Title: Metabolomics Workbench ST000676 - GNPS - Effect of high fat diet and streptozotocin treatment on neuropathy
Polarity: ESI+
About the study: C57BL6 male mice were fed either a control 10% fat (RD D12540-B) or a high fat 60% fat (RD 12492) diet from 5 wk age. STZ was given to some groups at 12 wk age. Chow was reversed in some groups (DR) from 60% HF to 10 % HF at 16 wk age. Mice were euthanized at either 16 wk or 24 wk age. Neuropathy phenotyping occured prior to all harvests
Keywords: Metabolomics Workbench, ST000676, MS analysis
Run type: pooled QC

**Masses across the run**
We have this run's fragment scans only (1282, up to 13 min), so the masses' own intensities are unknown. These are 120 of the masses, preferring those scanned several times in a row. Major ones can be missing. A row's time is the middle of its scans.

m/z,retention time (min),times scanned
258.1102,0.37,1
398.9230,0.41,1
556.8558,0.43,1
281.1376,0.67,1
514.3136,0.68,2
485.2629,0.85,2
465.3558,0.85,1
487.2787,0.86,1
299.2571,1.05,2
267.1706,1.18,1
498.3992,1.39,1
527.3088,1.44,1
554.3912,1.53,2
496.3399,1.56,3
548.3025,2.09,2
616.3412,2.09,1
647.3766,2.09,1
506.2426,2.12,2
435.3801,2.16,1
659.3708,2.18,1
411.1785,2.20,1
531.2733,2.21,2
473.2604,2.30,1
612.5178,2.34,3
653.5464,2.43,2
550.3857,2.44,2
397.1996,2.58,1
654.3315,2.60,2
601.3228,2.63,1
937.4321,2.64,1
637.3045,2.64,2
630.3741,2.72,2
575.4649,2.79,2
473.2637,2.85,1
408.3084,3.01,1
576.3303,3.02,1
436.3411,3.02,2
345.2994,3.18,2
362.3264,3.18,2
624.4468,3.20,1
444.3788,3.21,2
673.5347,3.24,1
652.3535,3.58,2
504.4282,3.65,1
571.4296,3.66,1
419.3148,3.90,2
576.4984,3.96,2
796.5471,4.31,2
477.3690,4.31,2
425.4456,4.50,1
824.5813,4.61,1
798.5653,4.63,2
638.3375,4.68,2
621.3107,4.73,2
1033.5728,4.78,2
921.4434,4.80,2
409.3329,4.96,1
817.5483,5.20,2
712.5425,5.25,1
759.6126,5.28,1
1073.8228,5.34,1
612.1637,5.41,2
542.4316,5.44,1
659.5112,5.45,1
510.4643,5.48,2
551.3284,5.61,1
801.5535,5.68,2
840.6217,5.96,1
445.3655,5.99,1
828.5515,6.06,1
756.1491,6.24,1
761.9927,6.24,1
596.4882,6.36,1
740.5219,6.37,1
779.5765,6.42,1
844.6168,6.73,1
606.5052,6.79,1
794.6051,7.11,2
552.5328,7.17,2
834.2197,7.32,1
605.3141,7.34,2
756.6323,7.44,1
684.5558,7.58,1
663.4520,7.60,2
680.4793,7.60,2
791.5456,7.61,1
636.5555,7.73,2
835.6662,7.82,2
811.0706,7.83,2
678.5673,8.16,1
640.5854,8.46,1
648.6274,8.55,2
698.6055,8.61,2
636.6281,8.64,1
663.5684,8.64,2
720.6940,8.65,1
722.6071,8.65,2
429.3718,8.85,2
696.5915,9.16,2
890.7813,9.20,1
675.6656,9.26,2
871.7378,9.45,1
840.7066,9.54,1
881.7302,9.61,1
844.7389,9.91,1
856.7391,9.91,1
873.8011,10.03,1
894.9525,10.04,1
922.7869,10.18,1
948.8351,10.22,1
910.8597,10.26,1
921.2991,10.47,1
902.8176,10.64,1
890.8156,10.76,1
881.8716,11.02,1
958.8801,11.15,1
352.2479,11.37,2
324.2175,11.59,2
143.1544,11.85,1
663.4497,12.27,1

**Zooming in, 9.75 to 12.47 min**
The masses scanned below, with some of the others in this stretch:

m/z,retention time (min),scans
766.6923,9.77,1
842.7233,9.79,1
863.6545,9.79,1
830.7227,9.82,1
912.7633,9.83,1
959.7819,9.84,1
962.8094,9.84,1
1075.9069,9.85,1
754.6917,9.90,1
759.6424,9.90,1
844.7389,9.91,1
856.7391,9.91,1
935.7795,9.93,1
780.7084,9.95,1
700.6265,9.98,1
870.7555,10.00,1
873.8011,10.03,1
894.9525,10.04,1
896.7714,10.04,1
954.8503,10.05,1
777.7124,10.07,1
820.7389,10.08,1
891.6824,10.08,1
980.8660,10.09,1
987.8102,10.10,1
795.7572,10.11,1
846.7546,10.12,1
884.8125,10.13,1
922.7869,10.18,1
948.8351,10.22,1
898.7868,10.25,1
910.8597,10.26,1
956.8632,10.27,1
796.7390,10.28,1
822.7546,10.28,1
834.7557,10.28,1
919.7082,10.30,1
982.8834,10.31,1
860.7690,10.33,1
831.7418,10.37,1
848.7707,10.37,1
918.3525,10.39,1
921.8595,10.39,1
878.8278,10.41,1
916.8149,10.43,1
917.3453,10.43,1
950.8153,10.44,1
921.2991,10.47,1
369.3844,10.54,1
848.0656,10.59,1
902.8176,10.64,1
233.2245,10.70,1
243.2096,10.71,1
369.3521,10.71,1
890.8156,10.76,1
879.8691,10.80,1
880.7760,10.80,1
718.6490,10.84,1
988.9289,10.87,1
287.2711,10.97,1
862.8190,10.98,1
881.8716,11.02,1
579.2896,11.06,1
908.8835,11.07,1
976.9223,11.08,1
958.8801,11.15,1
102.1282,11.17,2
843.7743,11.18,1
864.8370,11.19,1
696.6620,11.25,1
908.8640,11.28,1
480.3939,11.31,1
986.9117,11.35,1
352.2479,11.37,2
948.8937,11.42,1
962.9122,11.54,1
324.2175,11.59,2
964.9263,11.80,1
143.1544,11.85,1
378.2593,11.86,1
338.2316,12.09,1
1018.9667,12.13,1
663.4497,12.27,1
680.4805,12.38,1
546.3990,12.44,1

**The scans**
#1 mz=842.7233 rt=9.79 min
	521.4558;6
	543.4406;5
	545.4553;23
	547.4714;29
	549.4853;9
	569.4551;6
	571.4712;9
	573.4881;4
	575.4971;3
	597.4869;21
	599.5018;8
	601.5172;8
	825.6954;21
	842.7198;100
triacylglycerol; TG 50:5; C53H92O6; [M+NH4]+.
Assigned peaks:
842.7198: precursor
825.6954: C53H93O6+ loss of NH3
601.5172: C39H69O4+
599.5018: C39H67O4+
597.4869: C39H65O4+
573.4881: C37H65O4+
571.4712: C37H63O4+
569.4551: C37H61O4+
549.4853: C35H65O4+
547.4714: C35H63O4+
545.4553: C35H61O4+
543.4406: C35H59O4+
521.4558: C33H61O4+

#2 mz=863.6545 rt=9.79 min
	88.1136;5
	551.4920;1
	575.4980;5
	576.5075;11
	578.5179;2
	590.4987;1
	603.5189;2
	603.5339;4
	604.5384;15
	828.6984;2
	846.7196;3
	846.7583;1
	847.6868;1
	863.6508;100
Elutes with scan 1, and together they fit one molecule, C53H92O6, as [M+NH4]+ there and [M+K]+ here. The ion is then C53H92KO6+.
Assigned peaks:
863.6508: precursor
604.5384: C39H72O4+•
603.5339: C39H71O4+
578.5179: C39H71K+•
576.5075: C37H68O4+•
575.4980: C39H68K+
551.4920: C37H68K+

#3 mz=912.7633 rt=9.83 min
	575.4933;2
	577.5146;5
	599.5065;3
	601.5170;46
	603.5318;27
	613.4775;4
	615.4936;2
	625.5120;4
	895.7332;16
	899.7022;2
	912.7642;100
Best ion formula, uncertain: C57H102NO7+.
Assigned peaks:
912.7642: precursor
895.7332: C57H99O7+ loss of NH3
603.5318: C39H71O4+
601.5170: C39H69O4+
599.5065: C39H67O4+

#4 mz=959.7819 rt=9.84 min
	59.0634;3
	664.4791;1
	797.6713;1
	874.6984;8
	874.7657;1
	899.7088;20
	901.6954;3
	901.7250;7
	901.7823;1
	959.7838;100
Best ion formula, uncertain: C61H103N2O6+. This ion alone may not settle the call. (p = 0.79).
Assigned peaks:
959.7838: precursor
901.7250: C59H97O6+ loss of C2H6N2
899.7088: C59H95O6+ loss of C2H8N2
874.7657: C58H100NO4+ loss of C3H3NO2
797.6713: C50H89N2O5+ loss of C11H14O

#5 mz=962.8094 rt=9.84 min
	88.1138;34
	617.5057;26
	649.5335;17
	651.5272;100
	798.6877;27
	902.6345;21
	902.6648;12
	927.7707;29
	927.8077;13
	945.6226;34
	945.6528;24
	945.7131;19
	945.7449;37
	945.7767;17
Neutral losses: H2O + NH3 to 927.7707.

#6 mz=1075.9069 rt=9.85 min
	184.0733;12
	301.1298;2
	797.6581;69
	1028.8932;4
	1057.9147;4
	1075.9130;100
Best ion formula, uncertain: C66H123O10+. This ion alone may not settle the call.

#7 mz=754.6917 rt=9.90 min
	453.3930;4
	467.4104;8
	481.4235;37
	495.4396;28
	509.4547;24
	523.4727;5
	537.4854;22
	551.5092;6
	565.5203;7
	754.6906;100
Level 3: TG 43:0 | C46H88O6 | [M+NH4]+. Sum composition; the individual chains are not resolved.
Assigned peaks:
754.6906: precursor
565.5203: C36H69O4+ loss of C10H23NO2
537.4854: C34H65O4+
523.4727: C33H63O4+
509.4547: C32H61O4+
495.4396: C31H59O4+
481.4235: C30H57O4+
467.4104: C29H55O4+
453.3930: C28H53O4+

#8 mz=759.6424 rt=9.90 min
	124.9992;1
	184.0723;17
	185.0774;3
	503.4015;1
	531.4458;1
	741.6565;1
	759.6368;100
Elutes with scan 7, and together they fit one molecule, C46H88O6, as [M+NH4]+ there and [M+Na]+ here. From this scan alone: [M+H]+ of SM 38:1;O2, C43H87N2O6P. (p = 0.97).
Assigned peaks:
759.6368: precursor
184.0723: C5H15NO4P+
124.9992: C2H6O4P+

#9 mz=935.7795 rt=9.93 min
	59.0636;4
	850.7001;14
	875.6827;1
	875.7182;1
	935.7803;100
Best ion formula, uncertain: C59H103N2O6+. This ion alone may not settle the call. (p = 0.61).
Assigned peaks:
935.7803: precursor
875.7182: C56H95N2O5+ loss of C3H8O
850.7001: C55H94O6+•

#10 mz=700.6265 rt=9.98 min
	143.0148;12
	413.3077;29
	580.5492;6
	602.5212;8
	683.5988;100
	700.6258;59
[M+NH4]+ of C42H82O4S; a weak lead is octadecyl 3-(3-octadecoxy-3-oxopropyl)sulfanylpropanoate, CCCCCCCCCCCCCCCCCCOC(=O)CCSCCC(=O)OCCCCCCCCCCCCCCCCCC or something close to it. (p = 0.52).
Assigned peaks:
700.6258: precursor
683.5988: C42H83O4S+ loss of NH3
602.5212: C35H72NO4S+ loss of C7H14
580.5492: C37H74NOS+ loss of C5H12O3

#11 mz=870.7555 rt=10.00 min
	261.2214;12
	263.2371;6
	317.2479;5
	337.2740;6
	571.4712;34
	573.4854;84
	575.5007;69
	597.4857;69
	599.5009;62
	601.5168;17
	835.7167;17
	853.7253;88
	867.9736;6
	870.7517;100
triacylglycerol; TG 52:5; C55H96O6; [M+NH4]+.
Assigned peaks:
870.7517: precursor
853.7253: C55H97O6+ loss of NH3
835.7167: C55H95O5+ loss of H2O + NH3
601.5168: C39H69O4+
599.5009: C39H67O4+
597.4857: C39H65O4+
575.5007: C37H67O4+
573.4854: C37H65O4+
571.4712: C37H63O4+
337.2740: C21H37O3+
317.2479: C21H33O2+
263.2371: C18H31O+
261.2214: C18H29O+

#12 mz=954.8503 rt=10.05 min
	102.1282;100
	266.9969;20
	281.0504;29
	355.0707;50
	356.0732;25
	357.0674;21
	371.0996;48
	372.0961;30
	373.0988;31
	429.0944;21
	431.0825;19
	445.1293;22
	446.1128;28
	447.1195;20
Fragments with one fitting formula: 102.1282 C6H16N+.

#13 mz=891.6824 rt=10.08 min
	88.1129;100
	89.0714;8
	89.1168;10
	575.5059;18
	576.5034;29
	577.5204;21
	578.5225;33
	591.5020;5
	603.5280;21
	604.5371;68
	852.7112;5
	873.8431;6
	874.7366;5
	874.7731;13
Comes out with scan 11, and the two masses fit one molecule, C55H96O6, as [M+NH4]+ there and [M+K]+ here. So this ion is probably C55H96KO6+.
Assigned peaks:
604.5371: C41H73K+•
603.5280: C41H72K+
577.5204: C37H69O4+
576.5034: C39H69K+•
575.5059: C37H67O4+

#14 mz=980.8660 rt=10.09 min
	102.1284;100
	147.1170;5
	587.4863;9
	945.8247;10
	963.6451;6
Best ion formula, uncertain: C63H114NO6+. (p = 0.78).
Assigned peaks:
945.8247: C63H109O5+ loss of H2O + NH3
147.1170: C11H15+

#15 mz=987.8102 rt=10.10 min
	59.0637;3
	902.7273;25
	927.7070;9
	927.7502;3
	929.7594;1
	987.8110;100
Best ion formula, uncertain: C56H112N2O9P+. A better scan would help confirm this.

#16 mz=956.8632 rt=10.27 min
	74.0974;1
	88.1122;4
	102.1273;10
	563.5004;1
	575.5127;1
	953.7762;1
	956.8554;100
Fragments with one fitting formula: 102.1273 C6H16N+, 88.1122 C5H14N+, 74.0974 C4H12N+.

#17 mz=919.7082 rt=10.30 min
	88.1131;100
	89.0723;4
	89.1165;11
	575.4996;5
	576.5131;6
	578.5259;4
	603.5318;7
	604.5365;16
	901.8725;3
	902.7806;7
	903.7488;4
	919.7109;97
Best ion formula, uncertain: C57H100KO6+. This ion alone may not settle the call.

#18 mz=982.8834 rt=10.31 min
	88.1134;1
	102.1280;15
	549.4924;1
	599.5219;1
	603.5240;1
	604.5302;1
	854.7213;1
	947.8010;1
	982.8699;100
Best ion formula, uncertain: C63H116NO6+. (p = 0.73). Likely class: Glycerolipids.
Assigned peaks:
982.8699: precursor
854.7213: C54H96NO6+ loss of C9H20

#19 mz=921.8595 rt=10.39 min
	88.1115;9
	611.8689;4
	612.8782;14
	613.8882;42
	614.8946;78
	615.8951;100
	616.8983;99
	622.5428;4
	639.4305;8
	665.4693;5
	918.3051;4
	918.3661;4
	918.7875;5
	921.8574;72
Best ion formula, uncertain: C57H113N2O6+. This ion alone may not settle the call.

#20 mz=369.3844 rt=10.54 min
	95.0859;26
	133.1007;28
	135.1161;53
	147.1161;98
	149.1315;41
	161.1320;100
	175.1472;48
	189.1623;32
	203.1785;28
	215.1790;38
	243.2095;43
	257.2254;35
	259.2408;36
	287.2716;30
Fragments with one fitting formula: 161.1320 C12H17+, 147.1161 C11H15+, 135.1161 C10H15+, 133.1007 C10H13+, 95.0859 C7H11+. Ranked ion formulas (unconfirmed): C23H49N2O+, score 0.34.

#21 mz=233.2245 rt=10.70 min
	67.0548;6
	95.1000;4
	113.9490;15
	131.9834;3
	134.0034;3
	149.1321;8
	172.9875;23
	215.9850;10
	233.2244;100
Fragments with one fitting formula: 149.1321 C11H17+.

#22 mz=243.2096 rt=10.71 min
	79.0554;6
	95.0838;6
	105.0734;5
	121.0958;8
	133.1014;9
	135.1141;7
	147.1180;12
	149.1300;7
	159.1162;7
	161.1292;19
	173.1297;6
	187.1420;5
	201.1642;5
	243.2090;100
Ion formula C18H27+; adduct and structure open. A better scan would help confirm this.

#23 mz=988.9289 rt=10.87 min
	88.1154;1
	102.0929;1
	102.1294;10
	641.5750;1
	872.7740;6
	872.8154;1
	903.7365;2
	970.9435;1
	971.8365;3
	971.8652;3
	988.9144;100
Best ion formula, uncertain: C63H122NO6+. A better scan would help confirm this.

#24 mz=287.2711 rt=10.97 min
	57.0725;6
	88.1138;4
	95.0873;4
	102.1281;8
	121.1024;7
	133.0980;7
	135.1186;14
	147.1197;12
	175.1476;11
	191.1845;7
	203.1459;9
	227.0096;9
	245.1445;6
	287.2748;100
Best ion formula, uncertain: C21H35+. A better scan would help confirm this.

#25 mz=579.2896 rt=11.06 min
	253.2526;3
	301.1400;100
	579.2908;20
Best ion formula, uncertain: C32H44NaO8+. A better scan would help confirm this. (p = 0.88).
Assigned peaks:
579.2908: precursor
301.1400: C16H22NaO4+

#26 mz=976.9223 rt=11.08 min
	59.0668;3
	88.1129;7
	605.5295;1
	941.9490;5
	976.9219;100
Best ion formula, uncertain: C62H122NO6+. A better scan would help confirm this.

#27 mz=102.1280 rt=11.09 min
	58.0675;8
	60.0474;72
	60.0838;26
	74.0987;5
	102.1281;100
Best ion formula, uncertain: C6H16N+. Possibly formed in the source.

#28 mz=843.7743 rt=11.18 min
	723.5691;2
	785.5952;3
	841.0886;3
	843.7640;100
Best ion formula, uncertain: C53H104NaO5+. This ion alone may not settle the call.

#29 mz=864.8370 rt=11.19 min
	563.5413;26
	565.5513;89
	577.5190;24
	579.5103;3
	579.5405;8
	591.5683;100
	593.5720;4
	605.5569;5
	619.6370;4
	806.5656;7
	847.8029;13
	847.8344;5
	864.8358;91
Best ion formula, uncertain: C55H110NO5+. A better scan would help confirm this.

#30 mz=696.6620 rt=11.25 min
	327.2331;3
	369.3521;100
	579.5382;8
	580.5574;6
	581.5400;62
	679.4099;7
Lipid: CE 20:1 (C47H82O2, [M+NH4]+).
Assigned peaks:
369.3521: C27H45+

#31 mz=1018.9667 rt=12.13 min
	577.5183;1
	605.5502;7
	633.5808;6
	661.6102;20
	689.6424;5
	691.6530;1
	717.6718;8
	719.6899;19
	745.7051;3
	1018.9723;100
Best ion formula, uncertain: C65H128NO6+.
Assigned peaks:
1018.9723: precursor
745.7051: C49H93O4+
719.6899: C47H91O4+
717.6718: C47H89O4+
689.6424: C45H85O4+
661.6102: C43H81O4+
633.5808: C41H77O4+
605.5502: C39H73O4+
577.5183: C37H69O4+

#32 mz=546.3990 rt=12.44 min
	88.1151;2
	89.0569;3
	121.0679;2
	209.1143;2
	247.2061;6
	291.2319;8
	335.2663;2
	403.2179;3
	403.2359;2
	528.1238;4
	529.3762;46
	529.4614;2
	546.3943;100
Unassigned.

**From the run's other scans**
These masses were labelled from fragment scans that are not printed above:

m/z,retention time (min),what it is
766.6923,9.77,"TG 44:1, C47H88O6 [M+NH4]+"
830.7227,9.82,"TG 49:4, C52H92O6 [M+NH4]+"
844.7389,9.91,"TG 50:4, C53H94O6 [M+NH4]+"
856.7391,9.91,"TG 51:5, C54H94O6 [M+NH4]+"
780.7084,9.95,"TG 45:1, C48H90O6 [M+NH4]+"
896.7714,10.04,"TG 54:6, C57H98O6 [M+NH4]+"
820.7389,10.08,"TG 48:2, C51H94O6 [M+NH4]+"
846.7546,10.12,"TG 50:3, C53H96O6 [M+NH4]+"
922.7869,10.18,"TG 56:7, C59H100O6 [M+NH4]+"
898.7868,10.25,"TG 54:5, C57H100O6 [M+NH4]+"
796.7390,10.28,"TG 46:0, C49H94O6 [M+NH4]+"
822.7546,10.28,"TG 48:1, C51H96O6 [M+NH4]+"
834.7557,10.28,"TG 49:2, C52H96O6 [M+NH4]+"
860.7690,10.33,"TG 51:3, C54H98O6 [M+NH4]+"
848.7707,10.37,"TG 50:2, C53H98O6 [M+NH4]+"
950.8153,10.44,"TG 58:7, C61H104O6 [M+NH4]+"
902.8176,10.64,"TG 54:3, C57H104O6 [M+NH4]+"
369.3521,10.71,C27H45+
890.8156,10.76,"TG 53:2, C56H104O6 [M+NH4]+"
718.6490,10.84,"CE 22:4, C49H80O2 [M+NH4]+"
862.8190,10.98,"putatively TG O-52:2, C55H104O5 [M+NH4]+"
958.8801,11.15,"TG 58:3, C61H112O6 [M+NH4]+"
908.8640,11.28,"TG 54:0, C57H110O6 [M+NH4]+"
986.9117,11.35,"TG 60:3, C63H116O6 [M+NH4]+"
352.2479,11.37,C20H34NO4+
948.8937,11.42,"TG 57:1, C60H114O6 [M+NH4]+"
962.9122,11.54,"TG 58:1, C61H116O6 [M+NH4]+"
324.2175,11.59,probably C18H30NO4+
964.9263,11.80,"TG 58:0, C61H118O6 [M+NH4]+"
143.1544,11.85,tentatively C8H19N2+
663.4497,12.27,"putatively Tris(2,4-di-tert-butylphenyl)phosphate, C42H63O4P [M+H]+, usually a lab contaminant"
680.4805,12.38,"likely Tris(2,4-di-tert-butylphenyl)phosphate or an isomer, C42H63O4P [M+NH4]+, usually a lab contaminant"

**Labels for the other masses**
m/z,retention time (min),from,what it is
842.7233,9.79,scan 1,"TG 50:5, C53H92O6 [M+NH4]+"
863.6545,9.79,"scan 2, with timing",probably [M+K]+ of the molecule that gives 842.7233 (TG 50:5)
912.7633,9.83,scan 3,tentatively C57H102NO7+
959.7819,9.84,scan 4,tentatively C61H103N2O6+
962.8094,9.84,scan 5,unknown
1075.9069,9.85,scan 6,tentatively C66H123O10+
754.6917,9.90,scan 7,"TG 43:0, C46H88O6 [M+NH4]+"
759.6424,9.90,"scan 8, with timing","SM 38:1;O2, C43H87N2O6P [M+H]+, though it may just be [M+Na]+ of the molecule that gives 754.6917 (TG 43:0)"
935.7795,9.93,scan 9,tentatively C59H103N2O6+
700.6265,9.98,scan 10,"tentatively octadecyl 3-(3-octadecoxy-3-oxopropyl)sulfanylpropanoate or an isomer, C42H82O4S [M+NH4]+, usually a lab contaminant"
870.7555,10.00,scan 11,"TG 52:5, C55H96O6 [M+NH4]+"
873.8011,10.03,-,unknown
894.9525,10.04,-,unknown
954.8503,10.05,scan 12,unknown
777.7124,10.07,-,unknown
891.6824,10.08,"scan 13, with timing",probably [M+K]+ of the molecule that gives 870.7555 (TG 52:5)
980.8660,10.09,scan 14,tentatively C63H114NO6+
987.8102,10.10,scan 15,tentatively C56H112N2O9P+
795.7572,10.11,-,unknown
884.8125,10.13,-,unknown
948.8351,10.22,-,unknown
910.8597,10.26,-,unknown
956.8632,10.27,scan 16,unknown
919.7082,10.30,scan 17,tentatively C57H100KO6+
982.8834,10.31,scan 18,tentatively C63H116NO6+
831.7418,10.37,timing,probably [M+H]+ of the molecule that gives 848.7707 (TG 50:2)
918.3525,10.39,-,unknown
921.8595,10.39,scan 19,tentatively C57H113N2O6+
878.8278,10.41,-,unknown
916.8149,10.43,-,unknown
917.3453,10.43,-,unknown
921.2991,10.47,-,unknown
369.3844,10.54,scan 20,unknown
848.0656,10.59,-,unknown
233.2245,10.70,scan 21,unknown
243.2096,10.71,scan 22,probably C18H27+
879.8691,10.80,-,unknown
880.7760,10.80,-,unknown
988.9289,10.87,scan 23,tentatively C63H122NO6+
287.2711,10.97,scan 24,tentatively C21H35+
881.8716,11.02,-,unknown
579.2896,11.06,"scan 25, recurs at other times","tentatively C32H44NaO8+ (perhaps background, or a peak's tail)"
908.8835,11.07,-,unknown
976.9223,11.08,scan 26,tentatively C62H122NO6+
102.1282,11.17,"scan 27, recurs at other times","tentatively C6H16N+ (perhaps background, or a peak's tail)"
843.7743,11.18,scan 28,tentatively C53H104NaO5+
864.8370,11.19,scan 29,tentatively C55H110NO5+
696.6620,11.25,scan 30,"CE 20:1, C47H82O2 [M+NH4]+"
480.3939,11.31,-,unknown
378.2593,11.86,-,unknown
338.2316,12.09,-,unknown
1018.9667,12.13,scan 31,tentatively C65H128NO6+
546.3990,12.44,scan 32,unknown

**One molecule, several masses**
- At 9.79 min, 2 masses probably come from one molecule, TG 50:5 (C53H92O6): 842.7233 [M+NH4]+ and 863.6545 [M+K]+.
- At 10.00 min, 2 masses probably come from one molecule, TG 52:5 (C55H96O6): 870.7555 [M+NH4]+ and 891.6824 [M+K]+.
- At 10.37 min, 2 masses probably come from one molecule, TG 50:2 (C53H98O6): 848.7707 [M+NH4]+ and 831.7418 [M+H]+.